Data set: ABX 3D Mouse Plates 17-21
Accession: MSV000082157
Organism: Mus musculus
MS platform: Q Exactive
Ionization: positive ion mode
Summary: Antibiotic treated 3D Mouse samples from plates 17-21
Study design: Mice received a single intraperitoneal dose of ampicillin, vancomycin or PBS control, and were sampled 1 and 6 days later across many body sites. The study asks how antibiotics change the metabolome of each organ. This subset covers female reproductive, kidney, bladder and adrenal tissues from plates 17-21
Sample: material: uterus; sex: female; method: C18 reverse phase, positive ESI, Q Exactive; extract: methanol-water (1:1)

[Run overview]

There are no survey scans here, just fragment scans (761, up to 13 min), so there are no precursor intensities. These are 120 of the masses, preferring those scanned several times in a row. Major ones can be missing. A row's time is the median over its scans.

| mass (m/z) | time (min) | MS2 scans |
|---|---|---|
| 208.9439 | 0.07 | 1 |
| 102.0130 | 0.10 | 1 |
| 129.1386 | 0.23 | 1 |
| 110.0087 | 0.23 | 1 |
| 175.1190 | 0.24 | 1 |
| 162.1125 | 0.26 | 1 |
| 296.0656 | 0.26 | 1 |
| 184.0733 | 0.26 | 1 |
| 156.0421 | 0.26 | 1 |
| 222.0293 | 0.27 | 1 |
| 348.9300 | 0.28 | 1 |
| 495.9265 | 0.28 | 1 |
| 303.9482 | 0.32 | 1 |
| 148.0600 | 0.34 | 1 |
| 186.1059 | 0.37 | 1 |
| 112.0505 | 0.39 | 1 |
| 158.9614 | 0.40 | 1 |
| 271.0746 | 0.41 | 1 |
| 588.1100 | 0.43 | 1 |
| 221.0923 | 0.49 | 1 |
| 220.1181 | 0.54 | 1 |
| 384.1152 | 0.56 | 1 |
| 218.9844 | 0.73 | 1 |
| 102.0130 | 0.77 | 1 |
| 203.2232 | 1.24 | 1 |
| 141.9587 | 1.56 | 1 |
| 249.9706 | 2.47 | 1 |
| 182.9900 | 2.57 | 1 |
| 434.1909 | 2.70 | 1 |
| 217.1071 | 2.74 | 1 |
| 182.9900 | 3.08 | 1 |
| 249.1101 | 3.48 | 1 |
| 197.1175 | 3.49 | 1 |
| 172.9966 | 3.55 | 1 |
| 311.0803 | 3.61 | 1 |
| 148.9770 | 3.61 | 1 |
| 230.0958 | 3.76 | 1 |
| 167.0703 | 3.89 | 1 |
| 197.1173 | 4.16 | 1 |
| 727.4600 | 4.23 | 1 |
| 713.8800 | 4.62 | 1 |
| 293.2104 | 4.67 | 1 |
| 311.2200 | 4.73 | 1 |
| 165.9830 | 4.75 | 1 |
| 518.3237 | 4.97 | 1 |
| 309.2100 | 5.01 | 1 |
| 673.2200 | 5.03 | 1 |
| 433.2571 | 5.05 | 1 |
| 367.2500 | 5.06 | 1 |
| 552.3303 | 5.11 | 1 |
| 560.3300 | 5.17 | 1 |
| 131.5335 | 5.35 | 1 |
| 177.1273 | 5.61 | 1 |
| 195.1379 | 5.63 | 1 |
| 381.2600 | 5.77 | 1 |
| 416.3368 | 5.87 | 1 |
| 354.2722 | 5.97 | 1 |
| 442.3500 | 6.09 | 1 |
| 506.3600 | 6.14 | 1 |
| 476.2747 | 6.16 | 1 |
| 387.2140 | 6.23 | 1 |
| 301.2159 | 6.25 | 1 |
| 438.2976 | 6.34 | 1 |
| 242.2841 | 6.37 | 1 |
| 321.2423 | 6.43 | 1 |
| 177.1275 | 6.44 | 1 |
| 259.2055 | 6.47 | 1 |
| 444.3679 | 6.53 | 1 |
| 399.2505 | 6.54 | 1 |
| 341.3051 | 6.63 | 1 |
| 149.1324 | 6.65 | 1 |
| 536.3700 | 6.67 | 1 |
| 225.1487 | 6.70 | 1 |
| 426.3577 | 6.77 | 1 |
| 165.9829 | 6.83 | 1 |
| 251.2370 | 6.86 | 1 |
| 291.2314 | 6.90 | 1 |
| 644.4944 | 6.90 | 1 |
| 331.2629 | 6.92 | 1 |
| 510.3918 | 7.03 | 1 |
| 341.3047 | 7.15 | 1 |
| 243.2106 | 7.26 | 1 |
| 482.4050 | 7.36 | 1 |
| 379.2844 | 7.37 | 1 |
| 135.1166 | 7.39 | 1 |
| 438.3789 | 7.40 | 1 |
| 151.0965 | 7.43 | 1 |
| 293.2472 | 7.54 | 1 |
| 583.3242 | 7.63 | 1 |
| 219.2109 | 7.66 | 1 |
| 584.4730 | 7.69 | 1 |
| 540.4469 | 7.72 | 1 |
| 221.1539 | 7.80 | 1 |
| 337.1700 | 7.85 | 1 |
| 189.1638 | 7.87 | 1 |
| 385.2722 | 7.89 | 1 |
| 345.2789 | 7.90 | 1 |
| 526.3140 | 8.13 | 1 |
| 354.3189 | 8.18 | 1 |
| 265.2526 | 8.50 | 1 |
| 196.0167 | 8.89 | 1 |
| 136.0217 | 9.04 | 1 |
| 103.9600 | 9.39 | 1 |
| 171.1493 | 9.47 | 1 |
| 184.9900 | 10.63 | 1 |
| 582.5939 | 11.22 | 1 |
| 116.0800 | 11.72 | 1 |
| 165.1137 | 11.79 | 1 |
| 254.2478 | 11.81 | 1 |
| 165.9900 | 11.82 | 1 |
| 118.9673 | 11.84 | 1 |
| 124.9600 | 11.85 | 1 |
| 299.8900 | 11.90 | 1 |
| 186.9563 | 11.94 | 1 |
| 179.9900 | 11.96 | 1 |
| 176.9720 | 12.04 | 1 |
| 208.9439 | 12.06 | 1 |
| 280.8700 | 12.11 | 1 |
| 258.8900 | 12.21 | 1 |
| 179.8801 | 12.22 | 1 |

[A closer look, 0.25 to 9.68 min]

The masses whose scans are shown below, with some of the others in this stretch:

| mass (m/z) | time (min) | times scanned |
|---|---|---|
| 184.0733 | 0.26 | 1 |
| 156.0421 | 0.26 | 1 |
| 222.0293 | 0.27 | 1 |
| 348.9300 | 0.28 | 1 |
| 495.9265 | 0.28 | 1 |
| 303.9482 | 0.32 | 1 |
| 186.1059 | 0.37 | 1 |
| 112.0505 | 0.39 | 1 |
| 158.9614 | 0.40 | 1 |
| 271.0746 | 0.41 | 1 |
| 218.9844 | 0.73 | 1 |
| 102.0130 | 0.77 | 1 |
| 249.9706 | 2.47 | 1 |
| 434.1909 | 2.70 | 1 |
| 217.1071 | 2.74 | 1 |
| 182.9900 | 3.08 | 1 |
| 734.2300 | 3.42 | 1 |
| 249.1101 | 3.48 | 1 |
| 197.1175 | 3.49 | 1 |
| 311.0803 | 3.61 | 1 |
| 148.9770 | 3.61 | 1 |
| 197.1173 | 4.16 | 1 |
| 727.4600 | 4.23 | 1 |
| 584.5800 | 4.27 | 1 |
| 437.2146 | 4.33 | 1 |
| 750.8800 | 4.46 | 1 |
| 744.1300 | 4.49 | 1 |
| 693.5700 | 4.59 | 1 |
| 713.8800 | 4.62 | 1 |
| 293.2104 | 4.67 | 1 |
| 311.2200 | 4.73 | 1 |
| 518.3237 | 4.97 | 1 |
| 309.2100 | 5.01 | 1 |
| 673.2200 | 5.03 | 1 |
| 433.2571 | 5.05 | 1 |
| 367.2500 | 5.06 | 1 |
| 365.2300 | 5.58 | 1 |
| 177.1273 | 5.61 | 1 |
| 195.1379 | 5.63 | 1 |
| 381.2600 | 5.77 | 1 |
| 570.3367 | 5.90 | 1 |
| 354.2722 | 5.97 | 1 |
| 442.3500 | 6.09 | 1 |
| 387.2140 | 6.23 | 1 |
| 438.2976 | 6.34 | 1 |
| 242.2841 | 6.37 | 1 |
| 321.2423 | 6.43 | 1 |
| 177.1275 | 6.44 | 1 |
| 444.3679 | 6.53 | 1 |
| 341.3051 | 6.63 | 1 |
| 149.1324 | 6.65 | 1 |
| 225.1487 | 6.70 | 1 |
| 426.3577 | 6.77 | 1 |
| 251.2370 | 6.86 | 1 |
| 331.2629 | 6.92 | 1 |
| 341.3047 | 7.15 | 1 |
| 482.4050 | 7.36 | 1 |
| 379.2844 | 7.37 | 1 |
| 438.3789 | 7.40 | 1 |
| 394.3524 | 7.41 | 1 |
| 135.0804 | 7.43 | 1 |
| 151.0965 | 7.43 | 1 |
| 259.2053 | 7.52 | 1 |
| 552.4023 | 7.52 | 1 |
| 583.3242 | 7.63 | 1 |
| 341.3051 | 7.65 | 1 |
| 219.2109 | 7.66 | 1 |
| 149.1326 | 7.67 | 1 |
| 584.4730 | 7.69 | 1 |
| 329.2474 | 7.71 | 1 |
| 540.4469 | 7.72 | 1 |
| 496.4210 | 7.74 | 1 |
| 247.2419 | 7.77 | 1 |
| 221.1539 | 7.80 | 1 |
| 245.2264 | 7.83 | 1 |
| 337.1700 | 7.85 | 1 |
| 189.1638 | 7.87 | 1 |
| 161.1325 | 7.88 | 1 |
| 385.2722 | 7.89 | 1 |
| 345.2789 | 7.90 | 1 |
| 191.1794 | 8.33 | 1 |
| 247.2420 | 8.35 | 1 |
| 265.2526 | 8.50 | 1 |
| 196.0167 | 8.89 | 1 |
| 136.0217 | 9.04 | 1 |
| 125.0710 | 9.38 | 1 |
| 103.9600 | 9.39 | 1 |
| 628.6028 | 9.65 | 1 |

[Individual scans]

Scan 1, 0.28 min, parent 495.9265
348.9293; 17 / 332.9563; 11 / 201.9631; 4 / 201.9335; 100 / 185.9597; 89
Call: Reads as inorganic or metal-containing ion. (p = 0.80)

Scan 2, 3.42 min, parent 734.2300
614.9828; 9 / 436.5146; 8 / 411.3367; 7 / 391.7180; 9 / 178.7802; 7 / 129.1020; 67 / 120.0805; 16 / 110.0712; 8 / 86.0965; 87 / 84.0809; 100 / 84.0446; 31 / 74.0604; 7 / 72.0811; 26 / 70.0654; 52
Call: Fragments with one fitting formula: 129.1020 C6H13N2O+, 120.0805 C8H10N+, 110.0712 C5H8N3+, 86.0965 C5H12N+, 84.0809 C5H10N+, 84.0446 C4H6NO+, 74.0604 C3H8NO+, 72.0811 C4H10N+, 70.0654 C4H8N+. Often a marker: 120.0805 (phenylalanine immonium), 86.0965 (leucine or isoleucine immonium), 84.0809 (lysine or pipecolate immonium); isomers are possible. No confident formula. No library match.

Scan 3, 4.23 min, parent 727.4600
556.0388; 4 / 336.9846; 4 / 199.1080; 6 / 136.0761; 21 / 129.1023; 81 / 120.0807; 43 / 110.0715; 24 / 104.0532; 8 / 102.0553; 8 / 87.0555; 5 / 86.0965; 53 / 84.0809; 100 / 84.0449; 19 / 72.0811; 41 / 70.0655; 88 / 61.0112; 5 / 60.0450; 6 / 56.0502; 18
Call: Fragments with one fitting formula: 136.0761 C8H10NO+, 129.1023 C6H13N2O+, 120.0807 C8H10N+, 110.0715 C5H8N3+, 102.0553 C4H8NO2+, 86.0965 C5H12N+, 84.0809 C5H10N+, 84.0449 C4H6NO+, 72.0811 C4H10N+, 70.0655 C4H8N+, 60.0450 C2H6NO+. Often a marker: 136.0761 (tyrosine immonium), 120.0807 (phenylalanine immonium), 110.0715 (histidine immonium); isomers are possible. Ranked ion formulas (unconfirmed): C35H63N6O10+, score 0.08. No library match.

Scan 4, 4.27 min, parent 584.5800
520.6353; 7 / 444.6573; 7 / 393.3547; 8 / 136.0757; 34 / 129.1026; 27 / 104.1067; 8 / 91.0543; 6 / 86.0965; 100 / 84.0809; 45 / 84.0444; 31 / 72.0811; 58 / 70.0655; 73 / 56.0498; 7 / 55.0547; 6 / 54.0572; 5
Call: Fragments with one fitting formula: 136.0757 C8H10NO+, 129.1026 C6H13N2O+, 104.1067 C5H14NO+, 91.0543 C7H7+, 86.0965 C5H12N+, 84.0809 C5H10N+, 84.0444 C4H6NO+, 72.0811 C4H10N+, 70.0655 C4H8N+, 56.0498 C3H6N+, 55.0547 C4H7+. Often a marker: 136.0757 (tyrosine immonium), 86.0965 (leucine or isoleucine immonium), 84.0809 (lysine or pipecolate immonium); isomers are possible. No confident formula. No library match.

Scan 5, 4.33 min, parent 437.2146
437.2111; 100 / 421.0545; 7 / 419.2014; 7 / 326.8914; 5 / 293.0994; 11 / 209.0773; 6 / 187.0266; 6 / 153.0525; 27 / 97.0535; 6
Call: No confident formula. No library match.

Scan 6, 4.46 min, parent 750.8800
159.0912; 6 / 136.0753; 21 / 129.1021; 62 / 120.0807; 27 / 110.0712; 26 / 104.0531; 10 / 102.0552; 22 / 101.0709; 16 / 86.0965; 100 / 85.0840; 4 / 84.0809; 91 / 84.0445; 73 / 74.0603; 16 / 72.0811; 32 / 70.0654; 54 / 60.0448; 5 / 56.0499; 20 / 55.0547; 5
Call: Fragments with one fitting formula: 159.0912 C10H11N2+, 136.0753 C8H10NO+, 129.1021 C6H13N2O+, 120.0807 C8H10N+, 110.0712 C5H8N3+, 102.0552 C4H8NO2+, 101.0709 C4H9N2O+, 86.0965 C5H12N+, 84.0809 C5H10N+, 84.0445 C4H6NO+, 74.0603 C3H8NO+, 72.0811 C4H10N+, 70.0654 C4H8N+, 56.0499 C3H6N+, 55.0547 C4H7+. Often a marker: 136.0753 (tyrosine immonium), 120.0807 (phenylalanine immonium), 110.0712 (histidine immonium); isomers are possible. No confident formula. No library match.

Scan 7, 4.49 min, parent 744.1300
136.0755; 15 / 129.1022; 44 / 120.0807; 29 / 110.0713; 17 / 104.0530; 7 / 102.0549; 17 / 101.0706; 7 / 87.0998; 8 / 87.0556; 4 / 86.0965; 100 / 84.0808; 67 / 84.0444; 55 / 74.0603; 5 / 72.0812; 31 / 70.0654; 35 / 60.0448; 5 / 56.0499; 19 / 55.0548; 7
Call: Fragments with one fitting formula: 136.0755 C8H10NO+, 129.1022 C6H13N2O+, 120.0807 C8H10N+, 110.0713 C5H8N3+, 102.0549 C4H8NO2+, 101.0706 C4H9N2O+, 86.0965 C5H12N+, 84.0808 C5H10N+, 84.0444 C4H6NO+, 74.0603 C3H8NO+, 72.0812 C4H10N+, 70.0654 C4H8N+, 60.0448 C2H6NO+, 56.0499 C3H6N+, 55.0548 C4H7+. Often a marker: 120.0807 (phenylalanine immonium), 110.0713 (histidine immonium), 86.0965 (leucine or isoleucine immonium); isomers are possible. No confident formula. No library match.

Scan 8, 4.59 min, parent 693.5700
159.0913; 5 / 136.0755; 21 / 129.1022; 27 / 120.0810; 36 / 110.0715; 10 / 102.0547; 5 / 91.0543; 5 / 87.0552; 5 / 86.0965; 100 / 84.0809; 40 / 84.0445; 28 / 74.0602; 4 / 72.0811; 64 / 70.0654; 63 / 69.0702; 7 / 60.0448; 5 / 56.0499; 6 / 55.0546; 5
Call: Fragments with one fitting formula: 136.0755 C8H10NO+, 129.1022 C6H13N2O+, 120.0810 C8H10N+, 110.0715 C5H8N3+, 86.0965 C5H12N+, 84.0809 C5H10N+, 84.0445 C4H6NO+, 72.0811 C4H10N+, 70.0654 C4H8N+, 69.0702 C5H9+, 60.0448 C2H6NO+, 56.0499 C3H6N+, 55.0546 C4H7+. Often a marker: 136.0755 (tyrosine immonium), 120.0810 (phenylalanine immonium), 86.0965 (leucine or isoleucine immonium); isomers are possible. Ranked ion formulas (unconfirmed): C41H78N2O4P+, score 0.13. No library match.

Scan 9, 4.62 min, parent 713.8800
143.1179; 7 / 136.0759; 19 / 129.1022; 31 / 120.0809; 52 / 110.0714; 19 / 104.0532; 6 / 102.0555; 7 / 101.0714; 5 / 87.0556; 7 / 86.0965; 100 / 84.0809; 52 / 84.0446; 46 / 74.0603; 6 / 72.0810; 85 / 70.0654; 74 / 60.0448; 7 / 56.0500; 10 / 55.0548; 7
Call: Fragments with one fitting formula: 143.1179 C7H15N2O+, 136.0759 C8H10NO+, 129.1022 C6H13N2O+, 120.0809 C8H10N+, 110.0714 C5H8N3+, 102.0555 C4H8NO2+, 101.0714 C4H9N2O+, 87.0556 C3H7N2O+, 86.0965 C5H12N+, 84.0809 C5H10N+, 84.0446 C4H6NO+, 74.0603 C3H8NO+, 72.0810 C4H10N+, 70.0654 C4H8N+, 60.0448 C2H6NO+, 56.0500 C3H6N+, 55.0548 C4H7+. Often a marker: 136.0759 (tyrosine immonium), 120.0809 (phenylalanine immonium), 110.0714 (histidine immonium); isomers are possible. No confident formula. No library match.

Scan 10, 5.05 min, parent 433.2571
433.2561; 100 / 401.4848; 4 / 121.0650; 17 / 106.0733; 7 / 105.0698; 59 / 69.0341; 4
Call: Fragments with one fitting formula: 121.0650 C8H9O+, 105.0698 C8H9+. No confident formula. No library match.

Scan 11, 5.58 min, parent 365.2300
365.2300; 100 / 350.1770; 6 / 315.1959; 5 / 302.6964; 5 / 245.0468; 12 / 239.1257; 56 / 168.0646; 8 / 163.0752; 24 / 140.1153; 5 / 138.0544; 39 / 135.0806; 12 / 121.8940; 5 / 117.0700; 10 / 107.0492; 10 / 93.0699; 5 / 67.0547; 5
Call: Fragments with one fitting formula: 135.0806 C9H11O+, 117.0700 C9H9+, 107.0492 C7H7O+, 93.0699 C7H9+, 67.0547 C5H7+. No confident formula. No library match.

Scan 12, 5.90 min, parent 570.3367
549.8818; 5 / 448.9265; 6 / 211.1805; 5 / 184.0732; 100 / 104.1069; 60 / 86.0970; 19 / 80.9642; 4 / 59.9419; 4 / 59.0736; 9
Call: A weak lead: LPC 18:1;O3, C26H52NO10P, [M+H]+. (p = 0.93).
Annotated peaks:
- 184.0732 C5H15NO4P+
- 104.1069 C5H14NO+
- 86.0970 C5H12N+

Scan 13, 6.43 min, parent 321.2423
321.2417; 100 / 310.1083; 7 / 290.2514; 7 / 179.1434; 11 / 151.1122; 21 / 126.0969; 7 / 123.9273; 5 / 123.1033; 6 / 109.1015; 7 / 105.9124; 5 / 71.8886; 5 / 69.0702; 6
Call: Ion C20H33O3+, likely [M+H]+ of C20H32O3; structure open. (p = 0.85).
Annotated peaks:
- 321.2417 C20H33O3+ precursor
- 179.1434 C12H19O+ (loss of C8H14O2)
- 151.1122 C10H15O+ (loss of C10H18O2)
- 109.1015 C8H13+
- 69.0702 C5H9+

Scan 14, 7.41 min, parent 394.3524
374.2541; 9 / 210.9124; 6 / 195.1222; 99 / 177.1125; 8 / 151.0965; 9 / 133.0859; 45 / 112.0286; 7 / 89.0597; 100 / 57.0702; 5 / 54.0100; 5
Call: Ion C21H48NO5+, likely [M+NH4]+ of C21H44O5; structure open. (p = 0.97).
Annotated peaks:
- 195.1222 C8H19O5+ (loss of C13H29N)
- 151.0965 C6H15O4+
- 57.0702 C4H9+
Candidates for C21H44O5 [M+NH4]+, with the chance of each:
- 13% 2-[2-[2-(2-tridecoxyethoxy)ethoxy]ethoxy]ethanol, CCCCCCCCCCCCCOCCOCCOCCOCCO
- 6% 2-[2-[2-(2-tridecan-7-yloxyethoxy)ethoxy]ethoxy]ethanol, CCCCCCC(CCCCCC)OCCOCCOCCOCCO
- 4% CCCCCCCCCCCC(C)OCCOCCOCCOCCO (in silico)
- 77% something else

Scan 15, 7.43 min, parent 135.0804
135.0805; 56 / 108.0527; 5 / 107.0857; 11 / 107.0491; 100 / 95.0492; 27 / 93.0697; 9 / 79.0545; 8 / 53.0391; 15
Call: Composition C9H11O+; not identified further. (p = 1.00).
Annotated peaks:
- 135.0805 C9H11O+ precursor
- 107.0857 C8H11+ (loss of CO)
- 107.0491 C7H7O+ (loss of C2H4)
- 95.0492 C6H7O+ (loss of C3H4)
- 93.0697 C7H9+ (loss of C2H2O)
- 79.0545 C6H7+ (loss of C3H4O)
- 53.0391 C4H5+ (loss of C5H6O)

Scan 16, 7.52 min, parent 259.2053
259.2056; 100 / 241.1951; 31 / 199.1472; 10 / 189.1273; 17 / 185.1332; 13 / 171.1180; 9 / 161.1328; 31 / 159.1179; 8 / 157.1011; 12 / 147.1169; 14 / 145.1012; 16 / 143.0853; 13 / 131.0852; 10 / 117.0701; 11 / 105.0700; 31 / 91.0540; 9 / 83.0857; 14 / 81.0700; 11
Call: Composition C18H27O+; not identified further. (p = 1.00).
Annotated peaks:
- 259.2056 C18H27O+ precursor
- 241.1951 C18H25+ (loss of H2O)
- 199.1472 C15H19+ (loss of C3H8O)
- 189.1273 C13H17O+ (loss of C5H10)
- 185.1332 C14H17+ (loss of C4H10O)
- 161.1328 C12H17+ (loss of C6H10O)
- 157.1011 C12H13+ (loss of C6H14O)
- 147.1169 C11H15+ (loss of C7H12O)
- 145.1012 C11H13+ (loss of C7H14O)
- 143.0853 C11H11+ (loss of C7H16O)
- 131.0852 C10H11+ (loss of C8H16O)
- 117.0701 C9H9+ (loss of C9H18O)
- 105.0700 C8H9+ (loss of C10H18O)
- 91.0540 C7H7+ (loss of C11H20O)
- 83.0857 C6H11+ (loss of C12H16O)
- 81.0700 C6H9+ (loss of C12H18O)

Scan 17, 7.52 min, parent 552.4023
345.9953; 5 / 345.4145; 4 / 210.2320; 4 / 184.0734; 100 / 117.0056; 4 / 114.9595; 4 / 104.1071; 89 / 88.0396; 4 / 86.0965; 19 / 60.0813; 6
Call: Level 3: LPC 20:0 | C28H58NO7P | [M+H]+.
Annotated peaks:
- 184.0734 C5H15NO4P+
- 104.1071 C5H14NO+
- 88.0396 C3H6NO2+
- 86.0965 C5H12N+
- 60.0813 C3H10N+

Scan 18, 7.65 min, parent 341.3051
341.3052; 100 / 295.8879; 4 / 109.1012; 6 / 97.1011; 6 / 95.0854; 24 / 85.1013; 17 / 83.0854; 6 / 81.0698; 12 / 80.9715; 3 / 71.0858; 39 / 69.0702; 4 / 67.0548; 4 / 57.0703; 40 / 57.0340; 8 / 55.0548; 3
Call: Composition C21H41O3+; not identified further. Possibly formed in the source. (p = 1.00).
Annotated peaks:
- 341.3052 C21H41O3+ precursor
- 109.1012 C8H13+
- 97.1011 C7H13+
- 95.0854 C7H11+
- 85.1013 C6H13+
- 83.0854 C6H11+
- 81.0698 C6H9+
- 71.0858 C5H11+
- 69.0702 C5H9+
- 67.0548 C5H7+
- 57.0703 C4H9+
- 57.0340 C3H5O+
- 55.0548 C4H7+

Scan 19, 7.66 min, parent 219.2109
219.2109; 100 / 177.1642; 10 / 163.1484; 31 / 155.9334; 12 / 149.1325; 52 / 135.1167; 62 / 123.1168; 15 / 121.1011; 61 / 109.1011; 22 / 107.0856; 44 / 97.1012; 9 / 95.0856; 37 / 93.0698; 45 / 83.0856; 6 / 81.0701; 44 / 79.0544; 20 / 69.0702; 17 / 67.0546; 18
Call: Composition C16H27+; not identified further. (p = 1.00).
Annotated peaks:
- 219.2109 C16H27+ precursor
- 177.1642 C13H21+ (loss of C3H6)
- 163.1484 C12H19+ (loss of C4H8)
- 149.1325 C11H17+ (loss of C5H10)
- 135.1167 C10H15+ (loss of C6H12)
- 123.1168 C9H15+ (loss of C7H12)
- 121.1011 C9H13+ (loss of C7H14)
- 109.1011 C8H13+ (loss of C8H14)
- 107.0856 C8H11+ (loss of C8H16)
- 97.1012 C7H13+ (loss of C9H14)
- 95.0856 C7H11+ (loss of C9H16)
- 93.0698 C7H9+ (loss of C9H18)
- 83.0856 C6H11+ (loss of C10H16)
- 81.0701 C6H9+ (loss of C10H18)
- 79.0544 C6H7+ (loss of C10H20)
- 69.0702 C5H9+ (loss of C11H18)
- 67.0546 C5H7+ (loss of C11H20)

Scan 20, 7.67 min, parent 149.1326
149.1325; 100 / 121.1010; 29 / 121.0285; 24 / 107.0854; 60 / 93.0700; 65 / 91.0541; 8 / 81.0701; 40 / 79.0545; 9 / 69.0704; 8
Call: Composition C11H17+; not identified further. (p = 1.00).
Annotated peaks:
- 149.1325 C11H17+ precursor
- 121.1010 C9H13+ (loss of C2H4)
- 107.0854 C8H11+ (loss of C3H6)
- 93.0700 C7H9+ (loss of C4H8)
- 91.0541 C7H7+ (loss of C4H10)
- 81.0701 C6H9+ (loss of C5H8)
- 79.0545 C6H7+ (loss of C5H10)
- 69.0704 C5H9+ (loss of C6H8)

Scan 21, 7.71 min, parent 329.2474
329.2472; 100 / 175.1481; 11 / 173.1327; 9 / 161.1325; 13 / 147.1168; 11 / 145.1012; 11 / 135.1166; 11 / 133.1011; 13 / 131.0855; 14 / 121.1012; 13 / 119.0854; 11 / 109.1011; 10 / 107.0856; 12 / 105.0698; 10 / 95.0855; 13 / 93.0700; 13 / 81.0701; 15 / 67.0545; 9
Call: Composition C22H33O2+; not identified further. (p = 1.00).
Annotated peaks:
- 329.2472 C22H33O2+ precursor
- 175.1481 C13H19+ (loss of C9H14O2)
- 173.1327 C13H17+ (loss of C9H16O2)
- 161.1325 C12H17+ (loss of C10H16O2)
- 147.1168 C11H15+ (loss of C11H18O2)
- 145.1012 C11H13+ (loss of C11H20O2)
- 135.1166 C10H15+ (loss of C12H18O2)
- 133.1011 C10H13+ (loss of C12H20O2)
- 131.0855 C10H11+ (loss of C12H22O2)
- 121.1012 C9H13+
- 119.0854 C9H11+
- 109.1011 C8H13+
- 107.0856 C8H11+
- 105.0698 C8H9+
- 95.0855 C7H11+
- 93.0700 C7H9+
- 81.0701 C6H9+
- 67.0545 C5H7+

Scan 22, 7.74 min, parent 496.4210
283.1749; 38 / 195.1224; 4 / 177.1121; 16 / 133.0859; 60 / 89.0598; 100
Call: Ion C26H58NO7+, likely [M+NH4]+ of C26H54O7; structure open. (p = 0.92).
Annotated peaks:
- 283.1749 C12H27O7+

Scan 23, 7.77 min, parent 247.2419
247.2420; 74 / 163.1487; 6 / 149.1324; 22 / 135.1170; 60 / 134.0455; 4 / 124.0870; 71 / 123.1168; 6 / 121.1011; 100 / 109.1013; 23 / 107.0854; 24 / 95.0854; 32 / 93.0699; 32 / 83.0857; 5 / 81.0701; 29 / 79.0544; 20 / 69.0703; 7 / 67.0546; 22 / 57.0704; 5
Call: Composition C18H31+; not identified further. (p = 1.00).
Annotated peaks:
- 247.2420 C18H31+ precursor
- 163.1487 C12H19+ (loss of C6H12)
- 149.1324 C11H17+ (loss of C7H14)
- 135.1170 C10H15+ (loss of C8H16)
- 123.1168 C9H15+ (loss of C9H16)
- 121.1011 C9H13+ (loss of C9H18)
- 109.1013 C8H13+ (loss of C10H18)
- 107.0854 C8H11+ (loss of C10H20)
- 95.0854 C7H11+ (loss of C11H20)
- 93.0699 C7H9+ (loss of C11H22)
- 83.0857 C6H11+ (loss of C12H20)
- 81.0701 C6H9+ (loss of C12H22)
- 79.0544 C6H7+ (loss of C12H24)
- 69.0703 C5H9+ (loss of C13H22)
- 67.0546 C5H7+ (loss of C13H24)
- 57.0704 C4H9+ (loss of C14H22)

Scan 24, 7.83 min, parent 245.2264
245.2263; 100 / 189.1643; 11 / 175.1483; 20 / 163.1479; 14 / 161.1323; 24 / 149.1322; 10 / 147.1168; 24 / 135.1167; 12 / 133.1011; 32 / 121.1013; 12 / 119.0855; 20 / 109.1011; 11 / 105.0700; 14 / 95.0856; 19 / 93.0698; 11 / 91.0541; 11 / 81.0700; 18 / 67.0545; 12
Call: Composition C18H29+; not identified further. (p = 1.00).
Annotated peaks:
- 245.2263 C18H29+ precursor
- 189.1643 C14H21+ (loss of C4H8)
- 175.1483 C13H19+ (loss of C5H10)
- 163.1479 C12H19+ (loss of C6H10)
- 161.1323 C12H17+ (loss of C6H12)
- 149.1322 C11H17+ (loss of C7H12)
- 147.1168 C11H15+ (loss of C7H14)
- 135.1167 C10H15+ (loss of C8H14)
- 133.1011 C10H13+ (loss of C8H16)
- 121.1013 C9H13+ (loss of C9H16)
- 119.0855 C9H11+ (loss of C9H18)
- 109.1011 C8H13+ (loss of C10H16)
- 105.0700 C8H9+ (loss of C10H20)
- 95.0856 C7H11+ (loss of C11H18)
- 93.0698 C7H9+ (loss of C11H20)
- 91.0541 C7H7+ (loss of C11H22)
- 81.0700 C6H9+ (loss of C12H20)
- 67.0545 C5H7+ (loss of C13H22)

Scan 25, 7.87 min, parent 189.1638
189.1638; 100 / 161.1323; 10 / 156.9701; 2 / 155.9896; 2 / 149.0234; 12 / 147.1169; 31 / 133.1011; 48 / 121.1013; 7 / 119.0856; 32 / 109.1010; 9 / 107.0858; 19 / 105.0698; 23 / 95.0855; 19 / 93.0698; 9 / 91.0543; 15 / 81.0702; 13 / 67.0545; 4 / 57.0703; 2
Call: Composition C14H21+; not identified further. (p = 1.00).
Annotated peaks:
- 189.1638 C14H21+ precursor
- 161.1323 C12H17+ (loss of C2H4)
- 147.1169 C11H15+ (loss of C3H6)
- 133.1011 C10H13+ (loss of C4H8)
- 121.1013 C9H13+ (loss of C5H8)
- 119.0856 C9H11+ (loss of C5H10)
- 109.1010 C8H13+ (loss of C6H8)
- 107.0858 C8H11+ (loss of C6H10)
- 105.0698 C8H9+ (loss of C6H12)
- 95.0855 C7H11+ (loss of C7H10)
- 93.0698 C7H9+ (loss of C7H12)
- 91.0543 C7H7+ (loss of C7H14)
- 81.0702 C6H9+ (loss of C8H12)
- 67.0545 C5H7+ (loss of C9H14)
- 57.0703 C4H9+ (loss of C10H12)

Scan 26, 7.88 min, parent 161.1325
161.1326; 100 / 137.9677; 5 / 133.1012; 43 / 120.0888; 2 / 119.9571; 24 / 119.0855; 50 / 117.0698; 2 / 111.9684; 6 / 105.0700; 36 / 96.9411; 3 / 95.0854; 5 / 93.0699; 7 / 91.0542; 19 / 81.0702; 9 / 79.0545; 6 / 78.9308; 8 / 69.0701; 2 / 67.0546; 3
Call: Composition C12H17+; not identified further. (p = 1.00).
Annotated peaks:
- 161.1326 C12H17+ precursor
- 133.1012 C10H13+ (loss of C2H4)
- 119.0855 C9H11+ (loss of C3H6)
- 105.0700 C8H9+ (loss of C4H8)
- 95.0854 C7H11+ (loss of C5H6)
- 93.0699 C7H9+ (loss of C5H8)
- 91.0542 C7H7+ (loss of C5H10)
- 81.0702 C6H9+ (loss of C6H8)
- 79.0545 C6H7+ (loss of C6H10)
- 67.0546 C5H7+ (loss of C7H10)
Candidates for C12H18O [M+H-H2O]+, with the chance of each:
- 13% CC1(C)C2CC=C(C3(O)CC3)C1C2
- 8% 2-ethenyl-6-ethylidenebicyclo[2.2.2]octan-2-ol, C=CC1(O)CC2CCC1C(=CC)C2
- 79% something else

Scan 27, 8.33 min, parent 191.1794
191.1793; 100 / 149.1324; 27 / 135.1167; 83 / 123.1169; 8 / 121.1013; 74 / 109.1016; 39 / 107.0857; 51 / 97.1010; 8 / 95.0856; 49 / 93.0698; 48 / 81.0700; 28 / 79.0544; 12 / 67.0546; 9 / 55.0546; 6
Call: Composition C14H23+; not identified further. (p = 1.00).
Annotated peaks:
- 191.1793 C14H23+ precursor
- 149.1324 C11H17+ (loss of C3H6)
- 135.1167 C10H15+ (loss of C4H8)
- 123.1169 C9H15+ (loss of C5H8)
- 121.1013 C9H13+ (loss of C5H10)
- 109.1016 C8H13+ (loss of C6H10)
- 107.0857 C8H11+ (loss of C6H12)
- 97.1010 C7H13+ (loss of C7H10)
- 95.0856 C7H11+ (loss of C7H12)
- 93.0698 C7H9+ (loss of C7H14)
- 81.0700 C6H9+ (loss of C8H14)
- 79.0544 C6H7+ (loss of C8H16)
- 67.0546 C5H7+ (loss of C9H16)
- 55.0546 C4H7+ (loss of C10H16)

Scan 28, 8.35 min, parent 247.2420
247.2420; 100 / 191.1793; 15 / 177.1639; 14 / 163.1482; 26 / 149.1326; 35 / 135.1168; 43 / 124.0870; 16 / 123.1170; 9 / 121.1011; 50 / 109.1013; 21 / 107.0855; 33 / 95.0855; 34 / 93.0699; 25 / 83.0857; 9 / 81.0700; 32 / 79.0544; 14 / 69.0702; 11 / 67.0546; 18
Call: Composition C18H31+; not identified further. (p = 1.00).
Annotated peaks:
- 247.2420 C18H31+ precursor
- 191.1793 C14H23+ (loss of C4H8)
- 177.1639 C13H21+ (loss of C5H10)
- 163.1482 C12H19+ (loss of C6H12)
- 149.1326 C11H17+ (loss of C7H14)
- 135.1168 C10H15+ (loss of C8H16)
- 123.1170 C9H15+ (loss of C9H16)
- 121.1011 C9H13+ (loss of C9H18)
- 109.1013 C8H13+ (loss of C10H18)
- 107.0855 C8H11+ (loss of C10H20)
- 95.0855 C7H11+ (loss of C11H20)
- 93.0699 C7H9+ (loss of C11H22)
- 83.0857 C6H11+ (loss of C12H20)
- 81.0700 C6H9+ (loss of C12H22)
- 79.0544 C6H7+ (loss of C12H24)
- 69.0702 C5H9+ (loss of C13H22)
- 67.0546 C5H7+ (loss of C13H24)

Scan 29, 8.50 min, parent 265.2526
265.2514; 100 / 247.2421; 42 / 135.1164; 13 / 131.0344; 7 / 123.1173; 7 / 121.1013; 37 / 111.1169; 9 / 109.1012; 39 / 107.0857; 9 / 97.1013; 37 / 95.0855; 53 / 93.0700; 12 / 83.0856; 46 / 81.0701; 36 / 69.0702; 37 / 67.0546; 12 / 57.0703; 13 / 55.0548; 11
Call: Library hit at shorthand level: FA 18:1 | C18H34O2 | [M+H-H2O]+. Double-bond position and branching are not determined.
Annotated peaks:
- 265.2514 C18H33O+ precursor
- 247.2421 C18H31+ (loss of H2O)
- 135.1164 C10H15+ (loss of C8H18O)
- 123.1173 C9H15+ (loss of C9H18O)
- 121.1013 C9H13+ (loss of C9H20O)
- 111.1169 C8H15+ (loss of C10H18O)
- 109.1012 C8H13+ (loss of C10H20O)
- 107.0857 C8H11+ (loss of C10H22O)
- 97.1013 C7H13+ (loss of C11H20O)
- 95.0855 C7H11+ (loss of C11H22O)
- 93.0700 C7H9+ (loss of C11H24O)
- 83.0856 C6H11+ (loss of C12H22O)
- 81.0701 C6H9+ (loss of C12H24O)
- 69.0702 C5H9+ (loss of C13H24O)
- 67.0546 C5H7+ (loss of C13H26O)
- 57.0703 C4H9+
- 55.0548 C4H7+

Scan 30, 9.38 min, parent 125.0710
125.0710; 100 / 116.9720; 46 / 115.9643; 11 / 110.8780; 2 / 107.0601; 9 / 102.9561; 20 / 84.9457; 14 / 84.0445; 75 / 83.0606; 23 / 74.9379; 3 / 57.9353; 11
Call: Composition C6H9N2O+; not identified further. (p = 0.99).
Annotated peaks:
- 125.0710 C6H9N2O+ precursor
- 107.0601 C6H7N2+ (loss of H2O)
- 84.0445 C4H6NO+ (loss of C2H3N)
- 83.0606 C4H7N2+ (loss of C2H2O)

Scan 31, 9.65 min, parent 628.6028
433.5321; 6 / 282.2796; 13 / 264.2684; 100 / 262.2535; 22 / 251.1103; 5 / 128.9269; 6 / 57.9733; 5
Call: [M+H-H2O]+ of Cer 18:1;O2/24:2, C42H79NO3 (rule-based lipid annotation).
Annotated peaks:
- 282.2796 C18H36NO+
- 264.2684 C18H34N+
- 262.2535 C18H32N+

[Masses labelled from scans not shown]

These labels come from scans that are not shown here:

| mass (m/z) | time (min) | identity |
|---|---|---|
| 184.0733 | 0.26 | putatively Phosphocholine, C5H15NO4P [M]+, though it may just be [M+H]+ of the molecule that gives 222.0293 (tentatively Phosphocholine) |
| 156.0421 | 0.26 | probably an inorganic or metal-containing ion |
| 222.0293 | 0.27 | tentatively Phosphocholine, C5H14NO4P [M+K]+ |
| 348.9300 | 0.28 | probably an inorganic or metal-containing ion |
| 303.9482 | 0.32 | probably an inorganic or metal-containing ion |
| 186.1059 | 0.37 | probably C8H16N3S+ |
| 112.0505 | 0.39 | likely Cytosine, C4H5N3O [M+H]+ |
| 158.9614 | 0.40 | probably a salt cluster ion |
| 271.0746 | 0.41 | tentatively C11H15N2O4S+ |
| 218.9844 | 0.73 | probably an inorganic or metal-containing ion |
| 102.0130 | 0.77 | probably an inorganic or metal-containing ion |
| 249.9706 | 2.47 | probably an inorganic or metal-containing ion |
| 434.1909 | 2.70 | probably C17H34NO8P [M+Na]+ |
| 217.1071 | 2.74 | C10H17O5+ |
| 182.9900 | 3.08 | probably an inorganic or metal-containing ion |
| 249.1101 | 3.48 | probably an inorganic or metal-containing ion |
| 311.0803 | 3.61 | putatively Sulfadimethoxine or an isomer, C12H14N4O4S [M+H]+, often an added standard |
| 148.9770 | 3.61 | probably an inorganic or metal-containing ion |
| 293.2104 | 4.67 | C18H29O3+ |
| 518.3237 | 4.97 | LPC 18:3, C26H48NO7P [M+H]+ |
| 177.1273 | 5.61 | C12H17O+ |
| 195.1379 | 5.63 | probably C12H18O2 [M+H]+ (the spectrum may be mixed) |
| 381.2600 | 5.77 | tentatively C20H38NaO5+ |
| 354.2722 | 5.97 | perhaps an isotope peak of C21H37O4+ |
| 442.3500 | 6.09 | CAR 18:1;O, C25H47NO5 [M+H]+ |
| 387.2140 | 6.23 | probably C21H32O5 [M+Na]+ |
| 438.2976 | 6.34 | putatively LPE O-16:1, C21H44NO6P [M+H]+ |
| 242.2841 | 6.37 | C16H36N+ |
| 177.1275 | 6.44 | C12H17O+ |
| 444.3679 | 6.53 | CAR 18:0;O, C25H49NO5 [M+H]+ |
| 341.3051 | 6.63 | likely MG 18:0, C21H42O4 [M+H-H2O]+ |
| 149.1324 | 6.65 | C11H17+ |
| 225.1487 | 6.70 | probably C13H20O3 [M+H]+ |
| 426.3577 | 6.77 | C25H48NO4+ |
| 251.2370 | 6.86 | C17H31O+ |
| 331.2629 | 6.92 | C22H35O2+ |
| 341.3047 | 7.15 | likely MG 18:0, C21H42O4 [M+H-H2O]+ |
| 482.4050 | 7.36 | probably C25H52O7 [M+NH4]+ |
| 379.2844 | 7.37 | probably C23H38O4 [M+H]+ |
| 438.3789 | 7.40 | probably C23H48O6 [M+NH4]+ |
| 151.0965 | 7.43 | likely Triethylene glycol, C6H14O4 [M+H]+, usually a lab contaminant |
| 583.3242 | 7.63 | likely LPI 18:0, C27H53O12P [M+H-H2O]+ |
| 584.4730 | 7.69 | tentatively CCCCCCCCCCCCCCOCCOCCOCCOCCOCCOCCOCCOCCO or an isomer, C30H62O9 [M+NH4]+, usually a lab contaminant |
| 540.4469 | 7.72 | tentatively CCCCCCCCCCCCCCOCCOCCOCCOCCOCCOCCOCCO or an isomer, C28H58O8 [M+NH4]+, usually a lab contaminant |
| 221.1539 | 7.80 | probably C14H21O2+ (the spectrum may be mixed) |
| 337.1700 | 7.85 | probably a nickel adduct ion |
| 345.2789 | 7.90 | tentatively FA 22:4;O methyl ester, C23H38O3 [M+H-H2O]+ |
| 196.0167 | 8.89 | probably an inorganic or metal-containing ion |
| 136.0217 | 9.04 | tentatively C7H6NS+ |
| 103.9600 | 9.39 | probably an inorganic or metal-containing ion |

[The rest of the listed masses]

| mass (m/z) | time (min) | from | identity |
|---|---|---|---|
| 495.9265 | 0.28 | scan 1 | probably an inorganic or metal-containing ion |
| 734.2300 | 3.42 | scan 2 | unassigned |
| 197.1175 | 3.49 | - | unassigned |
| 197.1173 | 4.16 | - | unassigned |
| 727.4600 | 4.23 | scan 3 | unassigned |
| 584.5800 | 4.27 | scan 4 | unassigned |
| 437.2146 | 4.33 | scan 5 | unassigned |
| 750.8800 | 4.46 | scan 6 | unassigned |
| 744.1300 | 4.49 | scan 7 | unassigned |
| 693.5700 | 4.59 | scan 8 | unassigned |
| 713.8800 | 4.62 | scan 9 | unassigned |
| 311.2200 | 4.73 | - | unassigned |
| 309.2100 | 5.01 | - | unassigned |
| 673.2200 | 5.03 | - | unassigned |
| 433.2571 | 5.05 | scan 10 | unassigned |
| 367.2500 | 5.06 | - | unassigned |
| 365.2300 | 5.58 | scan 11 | unassigned |
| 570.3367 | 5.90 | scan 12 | tentatively LPC 18:1;O3, C26H52NO10P [M+H]+ |
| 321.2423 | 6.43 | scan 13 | probably C20H32O3 [M+H]+ |
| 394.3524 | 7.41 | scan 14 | probably C21H44O5 [M+NH4]+ |
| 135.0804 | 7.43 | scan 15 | C9H11O+ |
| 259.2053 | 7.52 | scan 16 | C18H27O+ |
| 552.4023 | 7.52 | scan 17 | LPC 20:0, C28H58NO7P [M+H]+ |
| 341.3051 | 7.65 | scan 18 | C21H41O3+ |
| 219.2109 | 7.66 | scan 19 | C16H27+ |
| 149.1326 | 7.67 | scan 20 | C11H17+ |
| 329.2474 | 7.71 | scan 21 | C22H33O2+ |
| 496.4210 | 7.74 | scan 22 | probably C26H54O7 [M+NH4]+, in a PEG-type series, so probably a contaminant |
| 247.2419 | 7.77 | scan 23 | C18H31+ |
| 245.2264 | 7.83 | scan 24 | C18H29+ |
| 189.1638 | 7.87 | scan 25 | C14H21+ |
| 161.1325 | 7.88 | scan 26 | C12H17+ |
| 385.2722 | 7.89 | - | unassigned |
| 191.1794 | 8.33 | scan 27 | C14H23+ |
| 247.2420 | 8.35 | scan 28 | C18H31+ |
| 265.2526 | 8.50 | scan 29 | putatively FA 18:1, C18H34O2 [M+H-H2O]+ |
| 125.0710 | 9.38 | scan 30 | C6H9N2O+ |
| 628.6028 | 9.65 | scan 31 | Cer 18:1;O2/24:2, C42H79NO3 [M+H-H2O]+ |